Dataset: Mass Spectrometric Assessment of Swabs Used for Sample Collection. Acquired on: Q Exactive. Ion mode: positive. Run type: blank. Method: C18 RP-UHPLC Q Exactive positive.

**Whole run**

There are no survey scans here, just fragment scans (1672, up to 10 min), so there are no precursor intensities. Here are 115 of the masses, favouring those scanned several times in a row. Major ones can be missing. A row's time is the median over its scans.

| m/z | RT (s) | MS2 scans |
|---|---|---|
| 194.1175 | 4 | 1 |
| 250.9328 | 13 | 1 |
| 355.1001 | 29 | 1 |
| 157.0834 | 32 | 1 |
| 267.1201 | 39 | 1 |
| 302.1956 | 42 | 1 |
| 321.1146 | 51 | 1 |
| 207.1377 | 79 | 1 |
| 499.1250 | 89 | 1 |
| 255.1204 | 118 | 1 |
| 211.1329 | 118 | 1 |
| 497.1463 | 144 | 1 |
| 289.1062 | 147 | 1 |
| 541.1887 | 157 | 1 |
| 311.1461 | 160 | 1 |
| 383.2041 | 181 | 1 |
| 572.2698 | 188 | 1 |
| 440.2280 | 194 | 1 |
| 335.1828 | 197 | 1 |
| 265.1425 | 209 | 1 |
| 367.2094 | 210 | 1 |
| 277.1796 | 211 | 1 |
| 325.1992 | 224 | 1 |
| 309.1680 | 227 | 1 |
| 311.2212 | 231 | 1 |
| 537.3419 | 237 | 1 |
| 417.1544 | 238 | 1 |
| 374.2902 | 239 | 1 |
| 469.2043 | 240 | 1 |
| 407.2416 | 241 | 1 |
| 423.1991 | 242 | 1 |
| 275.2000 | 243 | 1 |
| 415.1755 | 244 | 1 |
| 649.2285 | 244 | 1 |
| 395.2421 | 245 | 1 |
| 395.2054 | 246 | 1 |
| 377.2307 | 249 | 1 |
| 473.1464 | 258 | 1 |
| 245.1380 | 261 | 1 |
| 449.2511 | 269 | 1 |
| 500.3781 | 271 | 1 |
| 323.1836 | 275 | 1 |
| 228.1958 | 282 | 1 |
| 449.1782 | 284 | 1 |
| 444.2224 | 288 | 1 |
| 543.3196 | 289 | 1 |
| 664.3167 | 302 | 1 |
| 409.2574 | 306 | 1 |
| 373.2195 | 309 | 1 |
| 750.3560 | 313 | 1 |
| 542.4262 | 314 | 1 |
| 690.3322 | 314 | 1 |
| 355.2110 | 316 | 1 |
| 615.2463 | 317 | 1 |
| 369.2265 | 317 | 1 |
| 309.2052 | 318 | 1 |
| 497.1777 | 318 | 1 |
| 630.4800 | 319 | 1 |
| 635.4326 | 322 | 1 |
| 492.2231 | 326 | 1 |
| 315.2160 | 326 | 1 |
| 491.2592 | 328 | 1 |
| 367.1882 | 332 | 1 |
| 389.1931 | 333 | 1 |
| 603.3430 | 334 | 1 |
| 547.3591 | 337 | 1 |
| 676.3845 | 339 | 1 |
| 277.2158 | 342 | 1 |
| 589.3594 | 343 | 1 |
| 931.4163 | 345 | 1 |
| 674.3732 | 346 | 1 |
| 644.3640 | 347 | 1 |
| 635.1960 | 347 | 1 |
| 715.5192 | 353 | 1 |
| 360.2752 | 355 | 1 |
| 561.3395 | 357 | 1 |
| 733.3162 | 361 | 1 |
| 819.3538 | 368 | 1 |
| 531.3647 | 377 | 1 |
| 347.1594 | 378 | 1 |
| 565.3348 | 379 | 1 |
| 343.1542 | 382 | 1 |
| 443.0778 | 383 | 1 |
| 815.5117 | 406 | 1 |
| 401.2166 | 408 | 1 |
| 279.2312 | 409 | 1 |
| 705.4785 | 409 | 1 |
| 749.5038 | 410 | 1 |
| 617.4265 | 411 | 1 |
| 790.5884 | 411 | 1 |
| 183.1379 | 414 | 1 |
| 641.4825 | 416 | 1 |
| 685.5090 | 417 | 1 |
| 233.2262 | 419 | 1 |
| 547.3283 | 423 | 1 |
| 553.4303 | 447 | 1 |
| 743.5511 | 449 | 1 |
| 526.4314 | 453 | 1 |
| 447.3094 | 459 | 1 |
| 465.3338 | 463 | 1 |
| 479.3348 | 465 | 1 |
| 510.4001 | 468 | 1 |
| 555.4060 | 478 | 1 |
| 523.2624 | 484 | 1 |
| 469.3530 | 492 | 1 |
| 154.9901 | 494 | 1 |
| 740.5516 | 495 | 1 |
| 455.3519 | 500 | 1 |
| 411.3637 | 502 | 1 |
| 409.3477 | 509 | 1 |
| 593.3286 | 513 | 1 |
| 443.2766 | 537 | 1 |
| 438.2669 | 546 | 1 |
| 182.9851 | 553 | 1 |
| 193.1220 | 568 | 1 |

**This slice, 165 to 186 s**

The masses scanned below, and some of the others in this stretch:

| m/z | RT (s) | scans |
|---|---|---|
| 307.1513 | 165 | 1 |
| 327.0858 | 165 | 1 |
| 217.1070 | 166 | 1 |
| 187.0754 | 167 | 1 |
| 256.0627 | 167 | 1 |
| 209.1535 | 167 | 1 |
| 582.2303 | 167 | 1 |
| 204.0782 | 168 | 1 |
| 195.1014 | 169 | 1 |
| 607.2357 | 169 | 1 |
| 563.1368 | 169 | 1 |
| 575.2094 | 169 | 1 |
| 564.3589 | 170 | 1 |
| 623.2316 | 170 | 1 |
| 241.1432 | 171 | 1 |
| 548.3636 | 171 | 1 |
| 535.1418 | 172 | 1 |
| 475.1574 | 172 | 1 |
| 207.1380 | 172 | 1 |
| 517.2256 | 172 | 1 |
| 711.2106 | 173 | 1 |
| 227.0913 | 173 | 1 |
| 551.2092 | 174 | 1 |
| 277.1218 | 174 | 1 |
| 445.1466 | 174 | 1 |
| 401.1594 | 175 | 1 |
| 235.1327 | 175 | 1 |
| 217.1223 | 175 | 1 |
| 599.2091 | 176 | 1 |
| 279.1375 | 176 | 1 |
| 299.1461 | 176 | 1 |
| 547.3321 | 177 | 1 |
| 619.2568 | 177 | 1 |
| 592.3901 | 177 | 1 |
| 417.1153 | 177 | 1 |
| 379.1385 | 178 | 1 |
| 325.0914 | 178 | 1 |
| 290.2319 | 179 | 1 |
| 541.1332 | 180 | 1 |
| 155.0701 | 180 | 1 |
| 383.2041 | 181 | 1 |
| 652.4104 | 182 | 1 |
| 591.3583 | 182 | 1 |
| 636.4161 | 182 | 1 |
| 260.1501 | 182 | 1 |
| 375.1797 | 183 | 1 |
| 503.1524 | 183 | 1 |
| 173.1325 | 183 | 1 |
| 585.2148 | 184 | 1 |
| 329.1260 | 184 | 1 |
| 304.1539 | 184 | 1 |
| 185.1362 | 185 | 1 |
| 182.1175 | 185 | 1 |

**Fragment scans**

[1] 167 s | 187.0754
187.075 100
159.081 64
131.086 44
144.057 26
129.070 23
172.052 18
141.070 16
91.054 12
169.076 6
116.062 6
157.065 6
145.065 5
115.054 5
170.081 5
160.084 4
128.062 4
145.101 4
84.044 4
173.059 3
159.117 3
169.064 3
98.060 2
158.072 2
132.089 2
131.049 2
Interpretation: The ion is C12H11O2+.
Peak assignments: 91.054: C7H7+ (loss of C5H4O2); 115.054: C9H7+ (loss of C3H4O2); 129.070: C10H9+ (loss of C2H2O2); 131.086: C10H11+ (loss of C2O2); 141.070: C11H9+ (loss of CH2O2); 144.057: C10H8O+•; 145.065: C10H9O+ (loss of C2H2O); 157.065: C11H9O+ (loss of CH2O); 159.081: C11H11O+ (loss of CO); 169.064: C12H9O+ (loss of H2O); 172.052: C11H8O2+•; 173.059: C11H9O2+ (loss of CH2); 187.075: C12H11O2+ (precursor)

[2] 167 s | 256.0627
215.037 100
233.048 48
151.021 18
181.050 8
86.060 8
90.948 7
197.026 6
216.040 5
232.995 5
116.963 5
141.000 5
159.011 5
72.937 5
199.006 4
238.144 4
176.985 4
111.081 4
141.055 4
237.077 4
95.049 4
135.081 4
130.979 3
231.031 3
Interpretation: Likely iron adduct ion: FeC10H18NO3+.

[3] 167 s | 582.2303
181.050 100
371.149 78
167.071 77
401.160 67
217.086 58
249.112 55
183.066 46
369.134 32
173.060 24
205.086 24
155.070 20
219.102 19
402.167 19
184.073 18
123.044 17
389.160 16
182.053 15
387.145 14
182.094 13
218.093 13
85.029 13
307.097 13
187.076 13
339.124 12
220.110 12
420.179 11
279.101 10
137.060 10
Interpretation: Losses from the precursor: C6H10O5 to 420.179, C6H12O6 to 402.167. Low-mass fragments fit 155.070 C8H11O3+, 137.060 C8H9O2+, 123.044 C7H7O2+, 85.029 C4H5O2+. Ranked ion formulas (unconfirmed): C29H37NNaO10+ 0.11.

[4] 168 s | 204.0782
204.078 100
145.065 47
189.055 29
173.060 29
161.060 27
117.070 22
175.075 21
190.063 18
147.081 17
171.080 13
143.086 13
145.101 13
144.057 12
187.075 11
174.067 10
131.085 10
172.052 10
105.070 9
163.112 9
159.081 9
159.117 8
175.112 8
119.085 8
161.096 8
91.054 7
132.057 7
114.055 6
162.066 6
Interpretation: Losses from the precursor: CH2O to 174.067, CH4O to 172.052, C2H4O2 to 144.057. Low-mass fragments fit 143.086 C11H11+, 131.085 C10H11+, 114.055 C5H8NO2+, 105.070 C8H9+, 91.054 C7H7+. Ranked ion formulas (unconfirmed): C8H15NO3P+ 0.45.

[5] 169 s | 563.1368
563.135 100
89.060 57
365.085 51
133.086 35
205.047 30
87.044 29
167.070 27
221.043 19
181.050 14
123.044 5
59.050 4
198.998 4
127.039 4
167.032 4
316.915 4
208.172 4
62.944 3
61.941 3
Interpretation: Ion C24H28NaO14+, likely [M+Na]+ of C24H28O14; structure open. Class: Tannins.
Peak assignments: 59.050: C3H7O+; 87.044: C4H7O2+; 89.060: C4H9O2+; 123.044: C7H7O2+; 127.039: C6H7O3+; 133.086: C6H13O3+; 167.032: C6H8NaO4+; 167.070: C9H11O3+; 181.050: C9H9O4+; 205.047: C9H10NaO4+; 221.043: C9H10NaO5+; 365.085: C15H18NaO9+ (loss of C9H10O5); 563.135: C24H28NaO14+ (precursor)
Candidates for C24H28O14 [M+Na]+, with the chance of each: COc1cc(C(=O)OCC2OC(Oc3c(OC)cc(C(=O)O)cc3OC)C(O)C(O)C2O)cc(OC)c1O: 0.43; COc1cc(C(=O)OCC2OC(OC(=O)c3cc(OC)c(O)c(OC)c3)C(O)C(O)C2O)cc(OC)c1O: 0.28; not listed: 0.29

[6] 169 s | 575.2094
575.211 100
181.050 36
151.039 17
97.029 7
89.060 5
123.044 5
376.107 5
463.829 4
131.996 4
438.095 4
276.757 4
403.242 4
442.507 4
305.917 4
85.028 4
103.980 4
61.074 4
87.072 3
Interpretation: Tentative composition C27H36NaO12+.
Peak assignments: 85.028: C4H5O2+; 89.060: C4H9O2+; 97.029: C5H5O2+; 123.044: C7H7O2+; 151.039: C8H7O3+; 181.050: C9H9O4+; 575.211: C27H36NaO12+ (precursor)

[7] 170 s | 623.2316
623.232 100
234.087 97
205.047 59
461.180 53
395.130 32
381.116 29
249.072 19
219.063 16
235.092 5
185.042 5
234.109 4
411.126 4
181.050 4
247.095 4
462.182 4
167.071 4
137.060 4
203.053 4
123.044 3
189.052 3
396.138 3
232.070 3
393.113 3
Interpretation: Ion C28H40NaO14+, likely [M+Na]+ of C28H40O14; structure open. Class: Lignan glycosides.
Peak assignments: 181.050: C9H9O4+; 185.042: C6H10NaO5+; 205.047: C9H10NaO4+; 219.063: C10H12NaO4+; 234.087: C11H15NaO4+•; 249.072: C11H14NaO5+; 381.116: C16H22NaO9+; 395.130: C17H24NaO9+; 411.126: C17H24NaO10+; 461.180: C22H30NaO9+ (loss of C6H10O5); 623.232: C28H40NaO14+ (precursor)
Candidates for C28H40O14 [M+Na]+, with the chance of each: COc1cc(CCCO)cc(OC)c1OC(CO)C(O)c1cc(OC)c(OC2OC(CO)C(O)C(O)C2O)c(OC)c1 (in silico): 0.16; not listed: 0.84

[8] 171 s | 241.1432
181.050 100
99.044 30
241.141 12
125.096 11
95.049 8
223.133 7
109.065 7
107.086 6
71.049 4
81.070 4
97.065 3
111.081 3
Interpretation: Ion C13H21O4+, likely [M+H]+ of C13H20O4; structure open. Much of the strong signal is not assigned to this ion.

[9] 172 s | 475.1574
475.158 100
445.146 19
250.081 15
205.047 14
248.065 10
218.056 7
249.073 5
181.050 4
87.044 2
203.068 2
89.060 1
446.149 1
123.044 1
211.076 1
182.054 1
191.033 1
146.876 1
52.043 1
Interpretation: Ion C22H28NaO10+, likely [M+Na]+ of C22H28O10; structure open.
Peak assignments: 87.044: C4H7O2+; 89.060: C4H9O2+; 123.044: C7H7O2+; 181.050: C9H9O4+; 203.068: C10H12NaO3+; 205.047: C9H10NaO4+; 211.076: C14H11O2+; 218.056: C10H11NaO4+•; 248.065: C11H13NaO5+•; 249.073: C11H14NaO5+; 250.081: C11H15NaO5+•; 445.146: C21H26NaO9+ (loss of CH2O); 475.158: C22H28NaO10+ (precursor)
Candidates for C22H28O10 [M+Na]+, with the chance of each: COc1cc(C(O)C(CO)Oc2c(OC)cc(C(=O)CCO)cc2OC)cc(OC)c1O (in silico): 0.11; COc1cc(C(O)C(CO)Oc2c(OC)cc(C3OC3CO)cc2OC)cc(OC)c1O (in silico): 0.03; not listed: 0.86

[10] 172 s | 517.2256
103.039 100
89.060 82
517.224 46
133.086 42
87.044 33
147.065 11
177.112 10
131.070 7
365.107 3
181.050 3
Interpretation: Ion C22H38NaO12+, likely [M+Na]+ of C22H38O12; structure open.
Peak assignments: 87.044: C4H7O2+; 89.060: C4H9O2+; 103.039: C4H7O3+; 131.070: C6H11O3+; 133.086: C6H13O3+; 147.065: C6H11O4+; 177.112: C8H17O4+; 517.224: C22H38NaO12+ (precursor)

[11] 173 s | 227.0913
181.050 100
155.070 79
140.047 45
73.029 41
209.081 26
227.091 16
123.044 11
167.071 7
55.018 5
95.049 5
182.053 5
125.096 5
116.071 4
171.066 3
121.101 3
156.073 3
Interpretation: [M+H]+ of C11H14O5, probably COc1cc(C(=O)CCO)cc(OC)c1O. Class: Organooxygen compounds.
Peak assignments: 55.018: C3H3O+ (loss of C8H12O4); 73.029: C3H5O2+ (loss of C8H10O3); 95.049: C6H7O+ (loss of C5H8O4); 123.044: C7H7O2+ (loss of C4H8O3); 125.096: C8H13O+ (loss of C3H2O4); 140.047: C7H8O3+•; 155.070: C8H11O3+ (*c1cc(OC)c(O)c(OC)c1); 167.071: C9H11O3+ (loss of C2H4O2); 181.050: C9H9O4+ (loss of C2H6O); 209.081: C11H13O4+ (loss of H2O); 227.091: C11H15O5+ (precursor)
Candidates for C11H14O5 [M+H]+, with the chance of each: COc1cc(C(=O)CCO)cc(OC)c1O: 0.73; not listed: 0.27

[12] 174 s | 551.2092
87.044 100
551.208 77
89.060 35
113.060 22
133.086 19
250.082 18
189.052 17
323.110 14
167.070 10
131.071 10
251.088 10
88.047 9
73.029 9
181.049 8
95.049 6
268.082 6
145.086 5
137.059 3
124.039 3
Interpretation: Ion C25H36NaO12+, likely [M+Na]+ of C25H36O12; structure open.
Peak assignments: 73.029: C3H5O2+; 87.044: C4H7O2+; 89.060: C4H9O2+; 95.049: C6H7O+; 113.060: C6H9O2+; 131.071: C6H11O3+; 133.086: C6H13O3+; 145.086: C7H13O3+; 167.070: C9H11O3+; 181.049: C9H9O4+; 189.052: C9H10NaO3+; 250.082: C11H15NaO5+•; 323.110: C14H20NaO7+; 551.208: C25H36NaO12+ (precursor)

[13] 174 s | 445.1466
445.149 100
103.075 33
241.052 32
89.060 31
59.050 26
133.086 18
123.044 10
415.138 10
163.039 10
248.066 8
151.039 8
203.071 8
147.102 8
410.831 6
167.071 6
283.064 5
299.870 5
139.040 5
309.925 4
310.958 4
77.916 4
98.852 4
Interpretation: Ion C21H26NaO9+, likely [M+Na]+ of C21H26O9; structure open.
Peak assignments: 59.050: C3H7O+; 89.060: C4H9O2+; 103.075: C5H11O2+; 123.044: C7H7O2+; 133.086: C6H13O3+; 139.040: C7H7O3+; 147.102: C7H15O3+; 151.039: C8H7O3+; 163.039: C9H7O3+; 167.071: C9H11O3+; 203.071: C12H11O3+; 248.066: C11H13NaO5+•; 415.138: C20H24NaO8+ (loss of CH2O); 445.149: C21H26NaO9+ (precursor)

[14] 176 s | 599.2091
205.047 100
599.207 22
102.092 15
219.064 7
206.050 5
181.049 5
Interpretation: Ion C29H36NaO12+, likely [M+Na]+ of C29H36O12; structure open.
Peak assignments: 181.049: C9H9O4+; 205.047: C9H10NaO4+; 599.207: C29H36NaO12+ (precursor)

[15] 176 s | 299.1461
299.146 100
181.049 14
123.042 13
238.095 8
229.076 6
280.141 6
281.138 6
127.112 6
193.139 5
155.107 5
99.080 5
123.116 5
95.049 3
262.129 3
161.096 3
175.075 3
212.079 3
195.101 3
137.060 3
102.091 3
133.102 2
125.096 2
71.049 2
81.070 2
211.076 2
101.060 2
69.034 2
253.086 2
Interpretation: Tentative composition C13H24NaO6+. This spectrum alone may not be enough to confirm it.
Peak assignments: 69.034: C4H5O+; 71.049: C4H7O+; 81.070: C6H9+; 95.049: C6H7O+; 99.080: C6H11O+; 101.060: C5H9O2+ (loss of C8H15NaO4); 123.042: C5H8NaO2+ (loss of C8H16O4); 123.116: C9H15+ (loss of C4H9NaO6); 125.096: C8H13O+ (loss of C5H11NaO5); 127.112: C8H15O+ (loss of C5H9NaO5); 133.102: C10H13+; 137.060: C8H9O2+; 155.107: C9H15O2+ (loss of C4H9NaO4); 161.096: C11H13O+; 175.075: C11H11O2+; 195.101: C11H15O3+; 299.146: C13H24NaO6+ (precursor)

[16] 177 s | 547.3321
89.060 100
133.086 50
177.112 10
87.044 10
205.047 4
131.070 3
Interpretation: Likely dodecaethylene glycol, OCCOCCOCCOCCOCCOCCOCCOCCOCCOCCOCCOCCO or a close isomer (C24H50O13, [M+H]+). Class: Organooxygen compounds.
Peak assignments: 87.044: C4H7O2+; 89.060: C4H9O2+; 133.086: C6H13O3+; 177.112: C8H17O4+
Candidates for C24H50O13 [M+H]+, with the chance of each: dodecaethylene glycol, OCCOCCOCCOCCOCCOCCOCCOCCOCCOCCOCCOCCO: 0.42; not listed: 0.58

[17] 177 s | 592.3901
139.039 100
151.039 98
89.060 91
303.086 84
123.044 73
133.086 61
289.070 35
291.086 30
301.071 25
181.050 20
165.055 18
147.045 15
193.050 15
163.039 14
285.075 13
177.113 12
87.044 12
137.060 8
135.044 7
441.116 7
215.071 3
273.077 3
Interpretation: Ion C26H58NO13+, likely [M+NH4]+ of C26H54O13; structure open. Class: Organooxygen compounds.
Peak assignments: 87.044: C4H7O2+; 89.060: C4H9O2+; 123.044: C7H7O2+; 133.086: C6H13O3+; 135.044: C8H7O2+; 137.060: C8H9O2+; 139.039: C7H7O3+; 147.045: C9H7O2+; 151.039: C8H7O3+; 163.039: C9H7O3+; 165.055: C9H9O3+; 177.113: C8H17O4+; 181.050: C9H9O4+; 193.050: C10H9O4+

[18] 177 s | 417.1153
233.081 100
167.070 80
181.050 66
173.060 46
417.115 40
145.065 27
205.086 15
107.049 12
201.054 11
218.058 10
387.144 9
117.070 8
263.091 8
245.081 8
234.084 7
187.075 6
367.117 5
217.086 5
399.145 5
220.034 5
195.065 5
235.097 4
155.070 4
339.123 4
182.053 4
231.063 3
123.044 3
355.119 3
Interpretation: Ion C19H22NaO9+, likely [M+Na]+ of C19H22O9; structure open.
Peak assignments: 107.049: C7H7O+; 117.070: C9H9+; 145.065: C10H9O+; 167.070: C9H11O3+; 173.060: C11H9O2+; 181.050: C9H9O4+; 187.075: C12H11O2+; 195.065: C10H11O4+; 201.054: C12H9O3+; 205.086: C12H13O3+; 217.086: C13H13O3+; 233.081: C13H13O4+ (loss of C6H9NaO5); 235.097: C13H15O4+ (loss of C6H7NaO5); 245.081: C14H13O4+ (loss of C5H9NaO5); 263.091: C14H15O5+ (loss of C5H7NaO4); 417.115: C19H22NaO9+ (precursor)
Candidates for C19H22O9 [M+Na]+, with the chance of each: COc1cc(C(O)C(CO)Oc2c(OC)cc(C(=O)O)cc2OC)ccc1O: 0.34; not listed: 0.66

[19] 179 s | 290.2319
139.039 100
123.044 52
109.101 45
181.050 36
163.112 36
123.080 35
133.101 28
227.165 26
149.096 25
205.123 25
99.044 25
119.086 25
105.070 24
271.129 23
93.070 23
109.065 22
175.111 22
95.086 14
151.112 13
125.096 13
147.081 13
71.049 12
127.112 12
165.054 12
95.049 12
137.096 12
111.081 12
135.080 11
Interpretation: Ion C15H32NO4+, likely [M+NH4]+ of C15H28O4; structure open.
Peak assignments: 71.049: C4H7O+; 93.070: C7H9+; 95.049: C6H7O+; 95.086: C7H11+; 99.044: C5H7O2+; 105.070: C8H9+; 109.065: C7H9O+; 109.101: C8H13+; 111.081: C7H11O+; 119.086: C9H11+; 123.044: C7H7O2+; 123.080: C8H11O+; 125.096: C8H13O+; 127.112: C8H15O+ (loss of C7H17NO3); 133.101: C10H13+; 135.080: C9H11O+; 137.096: C9H13O+; 147.081: C10H11O+; 149.096: C10H13O+; 151.112: C10H15O+; 227.165: C13H23O3+

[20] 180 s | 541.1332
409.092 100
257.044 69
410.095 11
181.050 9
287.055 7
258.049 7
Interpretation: Ion C27H25O12+, likely [M+H]+ of C27H24O12; structure open.
Peak assignments: 181.050: C9H9O4+; 257.044: C14H9O5+; 287.055: C15H11O6+; 409.092: C22H17O8+ (loss of C5H8O4)

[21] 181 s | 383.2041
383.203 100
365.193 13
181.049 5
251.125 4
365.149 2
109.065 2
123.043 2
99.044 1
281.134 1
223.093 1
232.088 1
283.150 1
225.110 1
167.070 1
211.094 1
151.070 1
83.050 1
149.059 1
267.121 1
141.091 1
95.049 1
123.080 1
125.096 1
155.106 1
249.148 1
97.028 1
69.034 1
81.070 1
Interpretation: Ion C18H32NaO7+, likely [M+Na]+ of C18H32O7; structure open.
Peak assignments: 69.034: C4H5O+; 81.070: C6H9+; 83.050: C5H7O+; 95.049: C6H7O+; 97.028: C5H5O2+; 99.044: C5H7O2+; 109.065: C7H9O+; 123.043: C5H8NaO2+; 123.080: C8H11O+; 125.096: C8H13O+; 141.091: C8H13O2+; 149.059: C9H9O2+; 155.106: C9H15O2+; 167.070: C9H11O3+; 181.049: C9H9O4+; 211.094: C9H16NaO4+ (loss of C9H16O3); 223.093: C10H16NaO4+ (loss of C8H16O3); 225.110: C10H18NaO4+ (loss of C8H14O3); 249.148: C15H21O3+; 251.125: C12H20NaO4+ (loss of C6H12O3); 267.121: C12H20NaO5+ (loss of C6H12O2); 365.193: C18H30NaO6+ (loss of H2O); 383.203: C18H32NaO7+ (precursor)

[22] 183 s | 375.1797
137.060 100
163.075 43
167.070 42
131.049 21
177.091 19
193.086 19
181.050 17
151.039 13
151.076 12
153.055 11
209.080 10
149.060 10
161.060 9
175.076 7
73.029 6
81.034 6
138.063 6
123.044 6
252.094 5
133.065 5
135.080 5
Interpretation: The ion is C21H27O6+.
Peak assignments: 73.029: C3H5O2+; 81.034: C5H5O+; 123.044: C7H7O2+; 131.049: C9H7O+; 133.065: C9H9O+; 135.080: C9H11O+; 137.060: C8H9O2+; 149.060: C9H9O2+; 151.039: C8H7O3+; 151.076: C9H11O2+; 153.055: C8H9O3+; 161.060: C10H9O2+; 163.075: C10H11O2+; 167.070: C9H11O3+; 175.076: C11H11O2+; 177.091: C11H13O2+ (loss of C10H14O4); 181.050: C9H9O4+ (loss of C12H18O2); 193.086: C11H13O3+ (loss of C10H14O3); 209.080: C11H13O4+ (loss of C10H14O2)
Candidates, with the chance of each: COc1cc(CC(CO)C(CO)Cc2cc(OC)c(O)c(OC)c2)ccc1O as [M+H-H2O]+: 0.18; COc1cc(CC2COCC2Cc2cc(OC)c(O)c(OC)c2)ccc1O as [M+H]+ (in silico): 0.04; not listed: 0.78

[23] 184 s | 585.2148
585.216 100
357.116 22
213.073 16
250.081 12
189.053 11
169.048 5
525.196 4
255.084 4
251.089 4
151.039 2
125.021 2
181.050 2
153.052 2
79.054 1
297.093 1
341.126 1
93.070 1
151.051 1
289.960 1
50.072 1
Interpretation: Ion C25H38NaO14+, likely [M+Na]+ of C25H38O14; structure open. Class: Saccharolipids.
Peak assignments: 79.054: C6H7+; 93.070: C7H9+; 125.021: C4H6NaO3+; 151.039: C8H7O3+; 153.052: C6H10NaO3+; 169.048: C6H10NaO4+; 181.050: C9H9O4+; 189.053: C9H10NaO3+; 213.073: C8H14NaO5+; 250.081: C11H15NaO5+•; 251.089: C11H16NaO5+; 255.084: C10H16NaO6+; 297.093: C12H18NaO7+; 357.116: C14H22NaO9+; 585.216: C25H38NaO14+ (precursor)
Candidates for C25H38O14 [M+Na]+, with the chance of each: CCOC(=O)CC(C)(O)CC(=O)OCC1OC(Oc2c(OC)cc(CC(O)CO)cc2OC)C(O)C(O)C1O (in silico): 0.18; not listed: 0.82

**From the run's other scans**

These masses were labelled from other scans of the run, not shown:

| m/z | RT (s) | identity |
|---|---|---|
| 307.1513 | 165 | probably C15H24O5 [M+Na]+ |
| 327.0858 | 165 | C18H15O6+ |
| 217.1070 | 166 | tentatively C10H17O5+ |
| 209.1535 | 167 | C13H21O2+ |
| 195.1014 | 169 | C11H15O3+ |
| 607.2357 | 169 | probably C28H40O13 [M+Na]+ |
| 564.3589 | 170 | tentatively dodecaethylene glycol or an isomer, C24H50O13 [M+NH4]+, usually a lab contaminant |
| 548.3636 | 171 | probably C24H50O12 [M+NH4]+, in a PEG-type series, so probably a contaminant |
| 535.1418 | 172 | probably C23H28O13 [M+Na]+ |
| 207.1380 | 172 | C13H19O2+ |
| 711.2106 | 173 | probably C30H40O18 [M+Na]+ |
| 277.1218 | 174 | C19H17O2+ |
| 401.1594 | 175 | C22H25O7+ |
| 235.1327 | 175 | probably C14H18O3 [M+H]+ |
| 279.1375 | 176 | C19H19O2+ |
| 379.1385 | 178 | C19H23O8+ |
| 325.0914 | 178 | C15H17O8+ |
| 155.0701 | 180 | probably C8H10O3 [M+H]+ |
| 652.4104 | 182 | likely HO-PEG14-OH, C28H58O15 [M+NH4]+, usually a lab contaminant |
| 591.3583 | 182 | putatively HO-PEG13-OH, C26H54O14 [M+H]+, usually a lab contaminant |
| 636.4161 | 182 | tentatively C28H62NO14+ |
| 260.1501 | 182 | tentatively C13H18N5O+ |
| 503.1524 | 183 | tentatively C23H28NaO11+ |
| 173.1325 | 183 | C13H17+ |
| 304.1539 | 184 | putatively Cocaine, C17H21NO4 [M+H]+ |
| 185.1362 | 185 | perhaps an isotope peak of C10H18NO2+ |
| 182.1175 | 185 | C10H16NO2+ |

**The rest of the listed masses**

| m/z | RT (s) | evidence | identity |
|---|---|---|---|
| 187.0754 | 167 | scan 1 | C12H11O2+ |
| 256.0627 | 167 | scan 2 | probably an iron adduct ion |
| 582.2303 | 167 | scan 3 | unknown |
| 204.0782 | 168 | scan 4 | unknown |
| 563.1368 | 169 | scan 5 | probably C24H28O14 [M+Na]+ |
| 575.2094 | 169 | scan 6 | tentatively C27H36NaO12+ |
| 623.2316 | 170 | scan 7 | probably C28H40O14 [M+Na]+ |
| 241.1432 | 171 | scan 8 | probably C13H20O4 [M+H]+ (the spectrum may be mixed) |
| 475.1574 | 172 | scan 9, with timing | probably [2M+Na]+ of the molecule that gives 227.0913 (likely COc1cc(C(=O)CCO)cc(OC)c1O) |
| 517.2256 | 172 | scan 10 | probably C22H38O12 [M+Na]+ |
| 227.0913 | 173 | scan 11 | likely COc1cc(C(=O)CCO)cc(OC)c1O, C11H14O5 [M+H]+ |
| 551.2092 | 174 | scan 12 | probably C25H36O12 [M+Na]+ |
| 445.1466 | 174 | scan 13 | probably C21H26O9 [M+Na]+ |
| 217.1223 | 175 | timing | probably [M+H-H2O]+ of the molecule that gives 235.1327 (C14H18O3) |
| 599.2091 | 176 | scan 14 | probably C29H36O12 [M+Na]+ |
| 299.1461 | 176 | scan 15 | tentatively C13H24NaO6+ |
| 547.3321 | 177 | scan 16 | likely dodecaethylene glycol or an isomer, C24H50O13 [M+H]+, usually a lab contaminant |
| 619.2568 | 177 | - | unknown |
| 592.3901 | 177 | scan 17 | probably C26H54O13 [M+NH4]+ |
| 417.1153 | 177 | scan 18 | probably C19H22O9 [M+Na]+ |
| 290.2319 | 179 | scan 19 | probably C15H28O4 [M+NH4]+ |
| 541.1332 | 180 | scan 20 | probably C27H24O12 [M+H]+ |
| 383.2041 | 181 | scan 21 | probably C18H32O7 [M+Na]+ |
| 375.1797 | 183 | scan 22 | C21H27O6+ |
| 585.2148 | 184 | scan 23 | probably C25H38O14 [M+Na]+ |
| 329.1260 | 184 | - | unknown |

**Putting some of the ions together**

- At 173 s, 2 masses probably come from one molecule, likely COc1cc(C(=O)CCO)cc(OC)c1O (C11H14O5): 227.0913 [M+H]+ and 475.1574 [2M+Na]+.
- At 175 s, 2 masses probably come from one molecule, C14H18O3: 235.1327 [M+H]+ and 217.1223 [M+H-H2O]+.